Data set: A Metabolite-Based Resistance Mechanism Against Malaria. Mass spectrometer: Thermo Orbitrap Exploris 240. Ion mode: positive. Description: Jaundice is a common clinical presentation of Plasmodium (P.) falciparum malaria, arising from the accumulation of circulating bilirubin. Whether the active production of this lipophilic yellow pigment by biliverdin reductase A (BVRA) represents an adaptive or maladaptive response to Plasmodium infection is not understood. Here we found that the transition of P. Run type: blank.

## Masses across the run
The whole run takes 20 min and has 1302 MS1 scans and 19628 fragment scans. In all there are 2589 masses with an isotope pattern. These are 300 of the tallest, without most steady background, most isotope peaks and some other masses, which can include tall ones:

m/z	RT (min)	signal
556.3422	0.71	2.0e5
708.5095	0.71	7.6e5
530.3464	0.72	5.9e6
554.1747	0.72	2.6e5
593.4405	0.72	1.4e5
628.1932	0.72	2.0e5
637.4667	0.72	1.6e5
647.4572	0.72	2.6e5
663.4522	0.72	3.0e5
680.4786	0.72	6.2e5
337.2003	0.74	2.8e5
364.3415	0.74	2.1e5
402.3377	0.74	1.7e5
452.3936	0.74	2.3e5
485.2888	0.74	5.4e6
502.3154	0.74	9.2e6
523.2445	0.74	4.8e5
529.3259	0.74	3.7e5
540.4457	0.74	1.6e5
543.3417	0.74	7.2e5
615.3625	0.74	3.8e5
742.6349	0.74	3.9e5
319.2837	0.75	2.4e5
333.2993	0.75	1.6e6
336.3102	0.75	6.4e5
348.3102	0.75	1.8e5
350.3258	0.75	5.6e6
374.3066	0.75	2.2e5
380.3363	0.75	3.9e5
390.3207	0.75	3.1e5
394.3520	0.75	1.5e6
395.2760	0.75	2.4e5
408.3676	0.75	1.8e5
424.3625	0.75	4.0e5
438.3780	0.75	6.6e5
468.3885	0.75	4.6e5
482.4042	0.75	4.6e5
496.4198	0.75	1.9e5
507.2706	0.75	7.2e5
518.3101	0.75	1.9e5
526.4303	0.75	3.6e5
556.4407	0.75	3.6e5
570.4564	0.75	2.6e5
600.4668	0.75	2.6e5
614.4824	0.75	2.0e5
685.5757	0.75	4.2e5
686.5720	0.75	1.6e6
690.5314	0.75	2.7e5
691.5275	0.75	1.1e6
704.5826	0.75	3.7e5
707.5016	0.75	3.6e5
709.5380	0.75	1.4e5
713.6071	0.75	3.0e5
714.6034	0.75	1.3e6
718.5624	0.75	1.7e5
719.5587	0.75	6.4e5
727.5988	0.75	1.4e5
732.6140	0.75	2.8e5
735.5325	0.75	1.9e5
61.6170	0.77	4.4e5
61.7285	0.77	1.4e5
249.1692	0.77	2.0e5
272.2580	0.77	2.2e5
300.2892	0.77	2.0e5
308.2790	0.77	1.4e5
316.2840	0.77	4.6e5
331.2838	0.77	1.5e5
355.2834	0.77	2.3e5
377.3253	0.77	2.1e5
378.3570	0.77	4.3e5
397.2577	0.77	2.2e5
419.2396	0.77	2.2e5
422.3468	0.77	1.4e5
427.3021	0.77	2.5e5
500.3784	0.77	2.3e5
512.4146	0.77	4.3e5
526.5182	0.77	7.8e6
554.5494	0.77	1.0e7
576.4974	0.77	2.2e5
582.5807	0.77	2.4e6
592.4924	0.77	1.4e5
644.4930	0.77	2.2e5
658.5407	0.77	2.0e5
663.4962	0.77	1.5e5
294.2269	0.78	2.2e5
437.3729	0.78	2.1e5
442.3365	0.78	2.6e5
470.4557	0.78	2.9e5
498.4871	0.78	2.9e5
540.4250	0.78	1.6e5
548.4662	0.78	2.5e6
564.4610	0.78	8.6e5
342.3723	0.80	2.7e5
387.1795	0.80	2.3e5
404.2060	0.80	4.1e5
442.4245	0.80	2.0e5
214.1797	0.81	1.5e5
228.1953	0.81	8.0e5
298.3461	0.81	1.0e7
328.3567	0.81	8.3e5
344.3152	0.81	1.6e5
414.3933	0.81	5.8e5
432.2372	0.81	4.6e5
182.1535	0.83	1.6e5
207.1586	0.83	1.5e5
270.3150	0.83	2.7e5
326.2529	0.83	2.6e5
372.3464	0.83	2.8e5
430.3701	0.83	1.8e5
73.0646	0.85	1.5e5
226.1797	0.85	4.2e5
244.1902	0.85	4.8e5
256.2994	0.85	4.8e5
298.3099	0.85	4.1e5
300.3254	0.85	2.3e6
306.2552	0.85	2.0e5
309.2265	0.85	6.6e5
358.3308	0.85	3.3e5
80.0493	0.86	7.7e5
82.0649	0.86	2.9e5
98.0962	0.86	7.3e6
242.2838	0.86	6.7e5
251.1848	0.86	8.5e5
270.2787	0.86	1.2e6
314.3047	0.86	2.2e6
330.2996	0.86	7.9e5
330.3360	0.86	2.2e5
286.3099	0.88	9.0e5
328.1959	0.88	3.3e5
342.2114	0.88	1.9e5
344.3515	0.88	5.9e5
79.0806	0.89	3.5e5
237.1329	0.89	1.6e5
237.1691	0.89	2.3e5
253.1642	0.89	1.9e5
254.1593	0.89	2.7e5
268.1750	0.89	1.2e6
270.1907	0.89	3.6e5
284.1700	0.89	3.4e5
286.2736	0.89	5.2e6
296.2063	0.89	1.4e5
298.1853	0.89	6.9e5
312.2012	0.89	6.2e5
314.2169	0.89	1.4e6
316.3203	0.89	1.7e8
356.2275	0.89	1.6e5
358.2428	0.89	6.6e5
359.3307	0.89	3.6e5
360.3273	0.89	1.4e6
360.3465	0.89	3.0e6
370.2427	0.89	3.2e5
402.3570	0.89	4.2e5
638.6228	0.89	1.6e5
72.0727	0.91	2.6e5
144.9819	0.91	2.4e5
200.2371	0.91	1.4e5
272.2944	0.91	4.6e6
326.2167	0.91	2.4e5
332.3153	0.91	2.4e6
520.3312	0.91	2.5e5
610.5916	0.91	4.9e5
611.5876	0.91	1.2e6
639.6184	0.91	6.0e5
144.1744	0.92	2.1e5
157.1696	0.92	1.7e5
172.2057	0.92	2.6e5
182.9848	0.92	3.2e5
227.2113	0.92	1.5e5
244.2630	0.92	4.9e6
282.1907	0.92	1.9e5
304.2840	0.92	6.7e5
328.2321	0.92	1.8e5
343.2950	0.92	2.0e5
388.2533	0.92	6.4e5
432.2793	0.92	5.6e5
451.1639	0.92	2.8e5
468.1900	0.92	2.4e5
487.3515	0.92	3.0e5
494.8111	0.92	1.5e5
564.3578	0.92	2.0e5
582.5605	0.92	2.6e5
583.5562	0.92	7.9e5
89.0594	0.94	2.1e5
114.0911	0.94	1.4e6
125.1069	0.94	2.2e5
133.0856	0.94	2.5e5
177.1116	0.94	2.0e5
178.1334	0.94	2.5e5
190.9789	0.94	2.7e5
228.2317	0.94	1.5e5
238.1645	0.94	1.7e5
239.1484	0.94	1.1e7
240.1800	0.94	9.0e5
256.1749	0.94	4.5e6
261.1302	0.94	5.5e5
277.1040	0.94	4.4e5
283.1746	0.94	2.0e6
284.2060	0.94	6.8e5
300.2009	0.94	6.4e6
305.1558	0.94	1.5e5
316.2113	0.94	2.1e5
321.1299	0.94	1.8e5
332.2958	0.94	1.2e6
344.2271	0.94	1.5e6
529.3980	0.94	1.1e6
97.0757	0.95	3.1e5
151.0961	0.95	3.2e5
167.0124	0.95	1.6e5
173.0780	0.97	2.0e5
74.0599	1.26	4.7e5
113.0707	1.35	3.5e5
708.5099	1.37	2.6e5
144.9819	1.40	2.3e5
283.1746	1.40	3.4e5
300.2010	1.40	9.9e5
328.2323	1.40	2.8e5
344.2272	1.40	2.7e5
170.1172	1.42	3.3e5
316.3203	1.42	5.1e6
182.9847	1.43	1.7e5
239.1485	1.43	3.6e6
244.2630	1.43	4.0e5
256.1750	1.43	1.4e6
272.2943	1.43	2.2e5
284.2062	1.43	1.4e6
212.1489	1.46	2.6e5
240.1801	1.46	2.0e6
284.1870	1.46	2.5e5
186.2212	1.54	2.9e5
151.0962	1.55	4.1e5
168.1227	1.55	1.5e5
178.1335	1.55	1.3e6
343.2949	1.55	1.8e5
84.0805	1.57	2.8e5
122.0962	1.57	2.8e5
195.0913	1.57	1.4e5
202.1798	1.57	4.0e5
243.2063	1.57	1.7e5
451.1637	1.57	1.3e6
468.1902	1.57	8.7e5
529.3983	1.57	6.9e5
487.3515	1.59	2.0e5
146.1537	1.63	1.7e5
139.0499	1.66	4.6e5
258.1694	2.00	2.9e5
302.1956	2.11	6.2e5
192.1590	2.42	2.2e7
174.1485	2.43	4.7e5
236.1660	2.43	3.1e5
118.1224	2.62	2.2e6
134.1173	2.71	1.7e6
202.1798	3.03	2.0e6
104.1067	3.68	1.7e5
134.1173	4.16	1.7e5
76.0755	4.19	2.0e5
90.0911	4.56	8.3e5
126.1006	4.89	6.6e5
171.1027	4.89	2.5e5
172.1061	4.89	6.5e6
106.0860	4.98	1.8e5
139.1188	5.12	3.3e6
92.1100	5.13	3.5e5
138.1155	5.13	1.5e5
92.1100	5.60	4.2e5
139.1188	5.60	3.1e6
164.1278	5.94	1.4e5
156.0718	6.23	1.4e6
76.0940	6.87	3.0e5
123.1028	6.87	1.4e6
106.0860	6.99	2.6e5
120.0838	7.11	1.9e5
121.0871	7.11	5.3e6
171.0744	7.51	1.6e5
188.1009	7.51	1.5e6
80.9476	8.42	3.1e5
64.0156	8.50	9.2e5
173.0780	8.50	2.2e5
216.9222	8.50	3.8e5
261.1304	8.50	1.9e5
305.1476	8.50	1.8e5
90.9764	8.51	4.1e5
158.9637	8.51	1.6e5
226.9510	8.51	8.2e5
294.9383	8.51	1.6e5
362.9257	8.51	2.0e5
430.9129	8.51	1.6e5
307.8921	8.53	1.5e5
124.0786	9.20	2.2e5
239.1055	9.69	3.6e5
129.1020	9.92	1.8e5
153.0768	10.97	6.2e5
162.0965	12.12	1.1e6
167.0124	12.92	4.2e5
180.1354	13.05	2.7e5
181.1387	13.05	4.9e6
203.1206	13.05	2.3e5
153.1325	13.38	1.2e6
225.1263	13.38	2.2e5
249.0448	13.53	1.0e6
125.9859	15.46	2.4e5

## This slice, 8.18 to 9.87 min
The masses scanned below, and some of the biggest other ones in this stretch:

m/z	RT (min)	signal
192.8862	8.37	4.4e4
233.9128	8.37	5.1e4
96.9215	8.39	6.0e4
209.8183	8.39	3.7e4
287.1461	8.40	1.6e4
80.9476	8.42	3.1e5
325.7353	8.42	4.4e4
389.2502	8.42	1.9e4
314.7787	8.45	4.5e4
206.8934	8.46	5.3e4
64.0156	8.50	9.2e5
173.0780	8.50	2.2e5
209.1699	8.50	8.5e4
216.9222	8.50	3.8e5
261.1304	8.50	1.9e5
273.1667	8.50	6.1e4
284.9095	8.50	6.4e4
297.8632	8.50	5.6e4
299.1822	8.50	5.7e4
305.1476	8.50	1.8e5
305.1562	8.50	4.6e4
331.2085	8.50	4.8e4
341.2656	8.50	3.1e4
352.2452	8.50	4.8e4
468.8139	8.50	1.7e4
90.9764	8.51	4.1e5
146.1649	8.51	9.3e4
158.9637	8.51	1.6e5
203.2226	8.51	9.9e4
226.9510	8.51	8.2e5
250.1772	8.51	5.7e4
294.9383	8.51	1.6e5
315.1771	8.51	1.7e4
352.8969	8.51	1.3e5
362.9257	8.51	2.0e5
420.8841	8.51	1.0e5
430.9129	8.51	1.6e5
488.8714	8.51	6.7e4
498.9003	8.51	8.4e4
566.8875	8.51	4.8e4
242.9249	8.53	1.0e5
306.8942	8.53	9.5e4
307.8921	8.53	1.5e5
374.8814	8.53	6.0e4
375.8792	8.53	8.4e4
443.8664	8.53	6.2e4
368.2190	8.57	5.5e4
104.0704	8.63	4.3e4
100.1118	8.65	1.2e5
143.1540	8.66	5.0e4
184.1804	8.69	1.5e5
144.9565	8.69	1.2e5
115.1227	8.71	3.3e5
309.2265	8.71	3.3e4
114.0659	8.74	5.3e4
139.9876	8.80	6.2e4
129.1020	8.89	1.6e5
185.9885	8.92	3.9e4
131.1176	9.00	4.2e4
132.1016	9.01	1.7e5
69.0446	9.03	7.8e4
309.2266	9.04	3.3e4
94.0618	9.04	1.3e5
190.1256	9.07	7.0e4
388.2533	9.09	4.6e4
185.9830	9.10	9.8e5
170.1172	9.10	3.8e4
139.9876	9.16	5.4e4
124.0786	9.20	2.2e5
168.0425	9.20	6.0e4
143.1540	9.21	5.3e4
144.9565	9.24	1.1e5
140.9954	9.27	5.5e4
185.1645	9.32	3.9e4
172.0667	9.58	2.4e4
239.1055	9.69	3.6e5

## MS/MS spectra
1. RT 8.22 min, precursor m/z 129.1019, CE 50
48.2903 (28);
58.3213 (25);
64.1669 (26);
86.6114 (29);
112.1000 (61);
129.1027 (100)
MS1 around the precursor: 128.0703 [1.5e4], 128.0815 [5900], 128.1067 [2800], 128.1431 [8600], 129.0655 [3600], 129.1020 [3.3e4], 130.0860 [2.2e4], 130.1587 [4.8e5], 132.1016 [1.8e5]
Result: Ion formula C6H13N2O+; adduct and structure open. This scan alone may not settle the call.

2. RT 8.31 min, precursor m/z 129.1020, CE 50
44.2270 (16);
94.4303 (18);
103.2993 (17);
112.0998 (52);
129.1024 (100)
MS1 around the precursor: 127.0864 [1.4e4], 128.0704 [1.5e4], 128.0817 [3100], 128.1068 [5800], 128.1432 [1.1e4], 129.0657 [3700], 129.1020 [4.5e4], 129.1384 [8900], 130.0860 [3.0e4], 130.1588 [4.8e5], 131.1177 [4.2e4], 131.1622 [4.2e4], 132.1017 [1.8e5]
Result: Ion formula C6H13N2O+; adduct and structure open. This scan alone may not settle the call.

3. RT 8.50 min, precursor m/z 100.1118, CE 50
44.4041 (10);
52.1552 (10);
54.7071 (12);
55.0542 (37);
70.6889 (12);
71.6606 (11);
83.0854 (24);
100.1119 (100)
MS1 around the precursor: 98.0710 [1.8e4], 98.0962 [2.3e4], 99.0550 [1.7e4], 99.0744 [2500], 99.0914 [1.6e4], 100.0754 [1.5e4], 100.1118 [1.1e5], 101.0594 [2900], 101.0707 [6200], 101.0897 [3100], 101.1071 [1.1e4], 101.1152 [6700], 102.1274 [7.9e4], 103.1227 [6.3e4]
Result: Ion formula C6H14N+; adduct and structure open. Estimated probability 1.00.
Peaks: 55.0542 = C4H7+ | 83.0854 = C6H11+ | 100.1119 = C6H14N+ precursor

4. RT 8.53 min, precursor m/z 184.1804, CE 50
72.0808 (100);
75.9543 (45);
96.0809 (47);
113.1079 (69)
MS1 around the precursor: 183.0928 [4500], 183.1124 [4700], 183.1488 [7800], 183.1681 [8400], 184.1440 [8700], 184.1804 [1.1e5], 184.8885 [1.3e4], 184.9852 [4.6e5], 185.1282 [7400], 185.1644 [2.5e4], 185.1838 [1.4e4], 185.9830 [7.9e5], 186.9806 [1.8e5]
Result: Ion formula C10H22N3+; adduct and structure open. Estimated probability 0.98.
Peaks: 72.0808 = C4H10N+ | 96.0809 = C6H10N+ | 113.1079 = C6H13N2+

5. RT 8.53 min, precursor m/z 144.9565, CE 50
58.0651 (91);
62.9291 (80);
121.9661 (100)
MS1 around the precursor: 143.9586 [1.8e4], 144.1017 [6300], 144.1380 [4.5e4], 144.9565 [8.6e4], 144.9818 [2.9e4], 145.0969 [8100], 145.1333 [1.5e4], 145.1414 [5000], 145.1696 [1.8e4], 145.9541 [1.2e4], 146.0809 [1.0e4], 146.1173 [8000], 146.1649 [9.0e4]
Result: Reads as inorganic or metal-containing ion. Estimated probability 0.80.

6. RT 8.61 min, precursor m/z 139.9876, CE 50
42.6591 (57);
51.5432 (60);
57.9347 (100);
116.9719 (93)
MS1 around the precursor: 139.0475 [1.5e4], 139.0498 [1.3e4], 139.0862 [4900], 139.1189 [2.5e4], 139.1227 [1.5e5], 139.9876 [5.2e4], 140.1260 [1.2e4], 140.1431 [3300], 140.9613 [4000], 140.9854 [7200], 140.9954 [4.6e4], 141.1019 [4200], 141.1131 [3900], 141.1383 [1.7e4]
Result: Reads as inorganic or metal-containing ion. Estimated probability 0.80.

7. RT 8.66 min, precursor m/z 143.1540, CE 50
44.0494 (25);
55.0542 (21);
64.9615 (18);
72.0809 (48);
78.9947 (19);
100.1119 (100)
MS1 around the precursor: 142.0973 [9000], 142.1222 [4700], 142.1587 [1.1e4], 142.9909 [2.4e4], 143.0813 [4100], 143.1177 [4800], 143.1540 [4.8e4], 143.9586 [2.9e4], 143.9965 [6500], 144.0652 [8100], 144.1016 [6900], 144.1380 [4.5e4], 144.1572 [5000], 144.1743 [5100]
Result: Ion formula C8H19N2+; adduct and structure open. Estimated probability 1.00.
Peaks: 44.0494 = C2H6N+ | 55.0542 = C4H7+ | 72.0809 = C4H10N+ | 100.1119 = C6H14N+

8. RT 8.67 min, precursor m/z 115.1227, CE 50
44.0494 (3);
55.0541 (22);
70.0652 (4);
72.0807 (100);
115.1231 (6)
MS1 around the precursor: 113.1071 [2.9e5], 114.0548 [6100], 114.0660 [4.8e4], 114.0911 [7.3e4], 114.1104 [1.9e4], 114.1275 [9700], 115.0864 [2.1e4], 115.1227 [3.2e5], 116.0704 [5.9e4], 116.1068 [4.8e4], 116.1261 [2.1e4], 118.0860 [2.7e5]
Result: Likely formula C6H14N2 ([M+H]+, ion C6H15N2+). Estimated probability 0.74.
Ranked candidates for C6H14N2 [M+H]+: 2,4,5-trimethylimidazolidine, CC1NC(C)C(C)N1 5% | 2-methyl-1,3-diazepane, CC1NCCCCN1 4% | N'-ethenylbutane-1,4-diamine, C=CNCCCCN 4% | 2-(aziridin-1-yl)-2-methylpropan-1-amine, CC(C)(CN)N1CC1 3% | not listed 84%
Peaks: 55.0541 = C4H7+ | 72.0807 = C4H10N+ | 115.1231 = C6H15N2+ precursor

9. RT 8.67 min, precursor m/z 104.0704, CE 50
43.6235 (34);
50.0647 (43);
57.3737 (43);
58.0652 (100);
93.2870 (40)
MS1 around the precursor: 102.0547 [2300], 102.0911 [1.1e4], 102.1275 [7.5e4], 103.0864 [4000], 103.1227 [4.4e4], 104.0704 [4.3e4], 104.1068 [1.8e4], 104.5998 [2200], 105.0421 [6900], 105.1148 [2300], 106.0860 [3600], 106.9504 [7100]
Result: Ion formula C4H10NO2+; adduct and structure open. This scan alone may not settle the call.

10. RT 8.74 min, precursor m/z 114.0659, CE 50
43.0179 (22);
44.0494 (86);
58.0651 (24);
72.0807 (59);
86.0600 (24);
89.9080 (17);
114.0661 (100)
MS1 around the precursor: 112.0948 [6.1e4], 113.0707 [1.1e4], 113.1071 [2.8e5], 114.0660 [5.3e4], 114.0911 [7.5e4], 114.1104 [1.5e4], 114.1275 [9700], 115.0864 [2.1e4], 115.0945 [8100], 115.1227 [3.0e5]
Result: No confident formula. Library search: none. The spectrum may be mixed.

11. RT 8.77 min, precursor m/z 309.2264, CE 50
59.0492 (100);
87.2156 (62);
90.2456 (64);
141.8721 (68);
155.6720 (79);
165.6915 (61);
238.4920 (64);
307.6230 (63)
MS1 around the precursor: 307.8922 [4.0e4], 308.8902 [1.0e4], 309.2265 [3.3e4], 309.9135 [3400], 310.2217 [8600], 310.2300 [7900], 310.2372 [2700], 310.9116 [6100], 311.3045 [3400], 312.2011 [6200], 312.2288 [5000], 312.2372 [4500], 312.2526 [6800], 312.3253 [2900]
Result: Tentative composition C15H33O6+. This scan alone may not settle the call. Some main peaks are unassigned, so the spectrum may be mixed.

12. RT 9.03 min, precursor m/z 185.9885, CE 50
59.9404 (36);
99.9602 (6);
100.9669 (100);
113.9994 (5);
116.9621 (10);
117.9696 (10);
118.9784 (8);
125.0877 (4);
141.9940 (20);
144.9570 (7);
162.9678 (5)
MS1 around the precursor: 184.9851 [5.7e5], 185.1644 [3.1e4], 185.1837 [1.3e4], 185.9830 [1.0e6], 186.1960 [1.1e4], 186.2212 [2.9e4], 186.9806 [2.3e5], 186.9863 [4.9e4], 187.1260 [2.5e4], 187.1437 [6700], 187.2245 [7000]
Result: Reads as inorganic or metal-containing ion. Estimated probability 0.80. The spectrum may be mixed.

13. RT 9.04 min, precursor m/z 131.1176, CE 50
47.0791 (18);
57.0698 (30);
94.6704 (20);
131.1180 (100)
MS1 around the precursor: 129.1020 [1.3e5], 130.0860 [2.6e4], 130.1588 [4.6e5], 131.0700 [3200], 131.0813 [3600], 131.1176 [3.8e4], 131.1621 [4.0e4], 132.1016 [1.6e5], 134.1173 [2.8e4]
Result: Ion formula C6H15N2O+; adduct and structure open. This scan alone may not settle the call. The spectrum may be mixed.

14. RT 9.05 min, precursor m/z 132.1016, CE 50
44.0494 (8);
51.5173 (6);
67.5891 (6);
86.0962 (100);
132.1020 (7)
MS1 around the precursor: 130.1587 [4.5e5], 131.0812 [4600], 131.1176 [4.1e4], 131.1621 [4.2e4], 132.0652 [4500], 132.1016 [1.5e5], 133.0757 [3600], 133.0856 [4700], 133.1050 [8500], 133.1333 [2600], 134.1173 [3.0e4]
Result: Tentatively Leucine, CC(C)CC(N)C(=O)O or a related isomer (C6H13NO2, [M+H]+). This scan alone may not settle the call. Estimated probability 0.51.
Peaks: 44.0494 = C2H6N+ | 86.0962 = C5H12N+ | 132.1020 = C6H14NO2+ precursor

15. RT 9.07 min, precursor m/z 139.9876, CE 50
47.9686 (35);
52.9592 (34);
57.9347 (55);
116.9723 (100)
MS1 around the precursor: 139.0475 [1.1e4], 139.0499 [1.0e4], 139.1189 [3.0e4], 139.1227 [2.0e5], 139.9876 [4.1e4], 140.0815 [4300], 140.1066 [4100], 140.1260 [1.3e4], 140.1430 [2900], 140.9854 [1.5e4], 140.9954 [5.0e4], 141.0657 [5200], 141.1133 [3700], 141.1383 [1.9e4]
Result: Reads as inorganic or metal-containing ion. Estimated probability 0.65.

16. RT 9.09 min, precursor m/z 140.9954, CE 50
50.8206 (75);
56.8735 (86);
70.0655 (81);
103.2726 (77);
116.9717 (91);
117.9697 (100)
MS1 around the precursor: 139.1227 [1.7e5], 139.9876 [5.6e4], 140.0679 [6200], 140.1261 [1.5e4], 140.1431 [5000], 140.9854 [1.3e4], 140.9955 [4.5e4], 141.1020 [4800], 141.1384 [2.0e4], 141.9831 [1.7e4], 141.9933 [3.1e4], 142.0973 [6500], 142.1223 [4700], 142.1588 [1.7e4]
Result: Reads as inorganic or metal-containing ion. This scan alone may not settle the call. Estimated probability 0.78. The spectrum may be mixed.

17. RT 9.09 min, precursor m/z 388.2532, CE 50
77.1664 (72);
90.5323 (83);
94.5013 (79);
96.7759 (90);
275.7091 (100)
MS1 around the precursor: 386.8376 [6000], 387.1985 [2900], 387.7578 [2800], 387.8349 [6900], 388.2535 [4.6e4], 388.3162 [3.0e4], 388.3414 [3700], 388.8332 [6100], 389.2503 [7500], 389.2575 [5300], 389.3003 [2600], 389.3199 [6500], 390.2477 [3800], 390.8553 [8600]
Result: Tentative composition C16H38NO9+. This scan alone may not settle the call. Some main peaks are unassigned, so the spectrum may be mixed.

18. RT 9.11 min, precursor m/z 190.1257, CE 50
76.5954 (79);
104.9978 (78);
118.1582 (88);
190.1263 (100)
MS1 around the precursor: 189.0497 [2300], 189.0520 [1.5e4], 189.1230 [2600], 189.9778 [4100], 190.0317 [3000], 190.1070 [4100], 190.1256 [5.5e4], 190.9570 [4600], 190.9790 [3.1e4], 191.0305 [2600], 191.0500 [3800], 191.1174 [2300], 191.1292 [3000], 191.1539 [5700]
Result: Ion formula C9H20NOS+; adduct and structure open. This scan alone may not settle the call.

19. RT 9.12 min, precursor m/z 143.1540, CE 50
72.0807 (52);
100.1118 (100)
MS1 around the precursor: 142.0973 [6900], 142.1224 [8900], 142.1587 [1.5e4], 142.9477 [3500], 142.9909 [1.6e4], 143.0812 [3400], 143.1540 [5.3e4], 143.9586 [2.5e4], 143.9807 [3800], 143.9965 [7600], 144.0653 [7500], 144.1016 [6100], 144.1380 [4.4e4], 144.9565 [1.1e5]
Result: Ion formula C8H19N2+; adduct and structure open. Estimated probability 1.00.
Peaks: 72.0807 = C4H10N+ | 100.1118 = C6H14N+

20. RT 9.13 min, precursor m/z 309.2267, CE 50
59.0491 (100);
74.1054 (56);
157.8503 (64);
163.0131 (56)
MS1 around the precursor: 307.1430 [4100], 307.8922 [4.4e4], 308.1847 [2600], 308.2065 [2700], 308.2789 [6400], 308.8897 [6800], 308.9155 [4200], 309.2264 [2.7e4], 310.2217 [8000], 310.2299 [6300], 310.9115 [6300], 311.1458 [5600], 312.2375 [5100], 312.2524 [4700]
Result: Tentative composition C15H33O6+. This scan alone may not settle the call. Some main peaks are unassigned, so the spectrum may be mixed.

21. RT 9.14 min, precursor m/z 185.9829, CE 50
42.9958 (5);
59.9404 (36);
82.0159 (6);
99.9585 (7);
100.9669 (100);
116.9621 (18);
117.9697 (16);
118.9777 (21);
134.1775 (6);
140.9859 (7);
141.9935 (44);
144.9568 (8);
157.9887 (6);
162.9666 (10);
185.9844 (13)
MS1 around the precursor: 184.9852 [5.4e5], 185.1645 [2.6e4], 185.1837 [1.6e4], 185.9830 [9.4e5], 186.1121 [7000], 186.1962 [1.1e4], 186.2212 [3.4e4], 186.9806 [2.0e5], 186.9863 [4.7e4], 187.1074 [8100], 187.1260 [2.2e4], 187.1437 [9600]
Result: Reads as inorganic or metal-containing ion. Estimated probability 0.80.

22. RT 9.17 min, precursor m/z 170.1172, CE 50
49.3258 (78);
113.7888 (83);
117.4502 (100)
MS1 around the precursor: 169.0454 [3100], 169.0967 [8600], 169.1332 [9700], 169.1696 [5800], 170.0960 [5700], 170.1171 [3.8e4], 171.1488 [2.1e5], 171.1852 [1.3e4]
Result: Tentative composition C9H16NO2+. This scan alone may not settle the call. Some main peaks are unassigned, so the spectrum may be mixed.

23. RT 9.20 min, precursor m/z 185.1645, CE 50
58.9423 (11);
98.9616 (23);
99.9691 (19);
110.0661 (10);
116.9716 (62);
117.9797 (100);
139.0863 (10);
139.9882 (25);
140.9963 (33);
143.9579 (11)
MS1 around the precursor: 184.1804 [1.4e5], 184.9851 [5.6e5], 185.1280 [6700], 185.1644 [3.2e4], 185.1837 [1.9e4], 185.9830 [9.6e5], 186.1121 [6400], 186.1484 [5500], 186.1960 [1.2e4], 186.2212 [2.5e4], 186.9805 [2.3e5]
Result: Reads as inorganic or metal-containing ion. This scan alone may not settle the call. Estimated probability 0.78. The spectrum may be mixed.

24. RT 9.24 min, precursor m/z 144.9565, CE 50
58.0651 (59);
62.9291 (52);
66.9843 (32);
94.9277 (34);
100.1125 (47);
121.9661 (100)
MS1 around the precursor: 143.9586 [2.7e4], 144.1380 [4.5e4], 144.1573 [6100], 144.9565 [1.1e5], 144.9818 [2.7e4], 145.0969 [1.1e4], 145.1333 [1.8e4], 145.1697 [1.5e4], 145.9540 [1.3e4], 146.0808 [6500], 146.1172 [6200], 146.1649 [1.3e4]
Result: Reads as inorganic or metal-containing ion. Estimated probability 0.80.

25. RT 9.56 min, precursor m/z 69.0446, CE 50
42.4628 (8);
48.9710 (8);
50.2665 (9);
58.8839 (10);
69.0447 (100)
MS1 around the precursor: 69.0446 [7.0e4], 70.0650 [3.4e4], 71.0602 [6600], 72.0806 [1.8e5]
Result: Ion formula C3H5N2+; adduct and structure open. May be an in-source fragment.

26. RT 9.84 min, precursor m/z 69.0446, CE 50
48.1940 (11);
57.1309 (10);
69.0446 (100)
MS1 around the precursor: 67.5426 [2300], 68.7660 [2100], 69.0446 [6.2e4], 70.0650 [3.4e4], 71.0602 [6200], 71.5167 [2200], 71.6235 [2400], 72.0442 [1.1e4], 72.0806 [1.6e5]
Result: Ion formula C3H5N2+; adduct and structure open. May be an in-source fragment.

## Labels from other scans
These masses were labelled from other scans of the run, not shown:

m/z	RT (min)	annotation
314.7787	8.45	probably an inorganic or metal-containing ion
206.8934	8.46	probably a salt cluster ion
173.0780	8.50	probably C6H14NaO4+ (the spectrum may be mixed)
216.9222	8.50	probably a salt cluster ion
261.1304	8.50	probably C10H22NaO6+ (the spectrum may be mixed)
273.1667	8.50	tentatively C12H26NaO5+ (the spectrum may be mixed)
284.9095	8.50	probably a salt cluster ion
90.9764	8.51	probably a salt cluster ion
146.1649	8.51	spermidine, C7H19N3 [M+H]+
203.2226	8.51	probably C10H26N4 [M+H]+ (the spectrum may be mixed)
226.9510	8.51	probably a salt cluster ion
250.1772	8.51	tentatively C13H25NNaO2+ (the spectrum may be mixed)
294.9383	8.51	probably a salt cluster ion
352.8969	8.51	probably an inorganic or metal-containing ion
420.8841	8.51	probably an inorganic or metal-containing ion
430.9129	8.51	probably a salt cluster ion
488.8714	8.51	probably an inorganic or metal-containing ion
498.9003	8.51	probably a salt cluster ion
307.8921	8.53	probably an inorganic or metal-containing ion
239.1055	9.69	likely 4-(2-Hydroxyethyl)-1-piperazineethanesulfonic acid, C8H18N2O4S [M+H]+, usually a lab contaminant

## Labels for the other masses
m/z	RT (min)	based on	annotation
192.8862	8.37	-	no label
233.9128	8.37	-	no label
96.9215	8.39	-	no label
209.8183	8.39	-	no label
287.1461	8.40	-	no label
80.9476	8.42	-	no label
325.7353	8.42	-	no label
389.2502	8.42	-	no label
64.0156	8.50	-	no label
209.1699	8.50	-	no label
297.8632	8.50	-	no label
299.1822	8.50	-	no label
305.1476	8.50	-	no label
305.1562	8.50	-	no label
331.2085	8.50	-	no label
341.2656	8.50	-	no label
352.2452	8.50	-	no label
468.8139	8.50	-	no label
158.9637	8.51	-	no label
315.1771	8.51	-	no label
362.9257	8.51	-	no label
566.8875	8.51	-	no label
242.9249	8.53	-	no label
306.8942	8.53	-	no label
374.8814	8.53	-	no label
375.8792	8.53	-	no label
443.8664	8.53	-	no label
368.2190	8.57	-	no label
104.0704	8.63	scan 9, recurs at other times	probably C4H10NO2+ (perhaps background, or a peak's tail)
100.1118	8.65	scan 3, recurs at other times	C6H14N+ (perhaps background, or a peak's tail)
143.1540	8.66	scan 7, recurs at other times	C8H19N2+ (perhaps background, or a peak's tail)
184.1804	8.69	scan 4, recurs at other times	C10H22N3+ (perhaps background, or a peak's tail)
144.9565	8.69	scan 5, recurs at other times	probably an inorganic or metal-containing ion (perhaps background, or a peak's tail)
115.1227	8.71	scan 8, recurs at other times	probably C6H14N2 [M+H]+ (perhaps background, or a peak's tail)
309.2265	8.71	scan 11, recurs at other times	tentatively C15H33O6+ (the spectrum may be mixed) (perhaps background, or a peak's tail)
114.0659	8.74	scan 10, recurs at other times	no label (perhaps background, or a peak's tail)
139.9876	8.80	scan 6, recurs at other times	probably an inorganic or metal-containing ion (perhaps background, or a peak's tail)
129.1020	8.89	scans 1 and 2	probably C6H13N2O+
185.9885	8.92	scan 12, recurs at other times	probably an inorganic or metal-containing ion (perhaps background, or a peak's tail)
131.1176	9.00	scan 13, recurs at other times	probably C6H15N2O+ (the spectrum may be mixed) (perhaps background, or a peak's tail)
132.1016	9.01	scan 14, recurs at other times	tentatively Leucine or an isomer, C6H13NO2 [M+H]+ (perhaps background, or a peak's tail)
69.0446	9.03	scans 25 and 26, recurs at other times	probably C3H5N2+ (perhaps background, or a peak's tail)
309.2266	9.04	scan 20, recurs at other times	tentatively C15H33O6+ (the spectrum may be mixed) (perhaps background, or a peak's tail)
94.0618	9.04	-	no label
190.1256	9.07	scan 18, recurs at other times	probably C9H20NOS+ (perhaps background, or a peak's tail)
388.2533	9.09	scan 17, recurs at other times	tentatively C16H38NO9+ (the spectrum may be mixed) (perhaps background, or a peak's tail)
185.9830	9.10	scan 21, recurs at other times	probably an inorganic or metal-containing ion (perhaps background, or a peak's tail)
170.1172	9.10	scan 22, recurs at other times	tentatively C9H16NO2+ (the spectrum may be mixed) (perhaps background, or a peak's tail)
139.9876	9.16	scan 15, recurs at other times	probably an inorganic or metal-containing ion (perhaps background, or a peak's tail)
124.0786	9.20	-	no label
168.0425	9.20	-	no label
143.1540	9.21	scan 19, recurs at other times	C8H19N2+ (perhaps background, or a peak's tail)
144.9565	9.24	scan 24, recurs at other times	probably an inorganic or metal-containing ion (perhaps background, or a peak's tail)
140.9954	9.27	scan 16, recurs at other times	probably an inorganic or metal-containing ion (perhaps background, or a peak's tail)
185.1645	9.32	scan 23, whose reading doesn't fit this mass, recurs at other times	no label (perhaps background, or a peak's tail)
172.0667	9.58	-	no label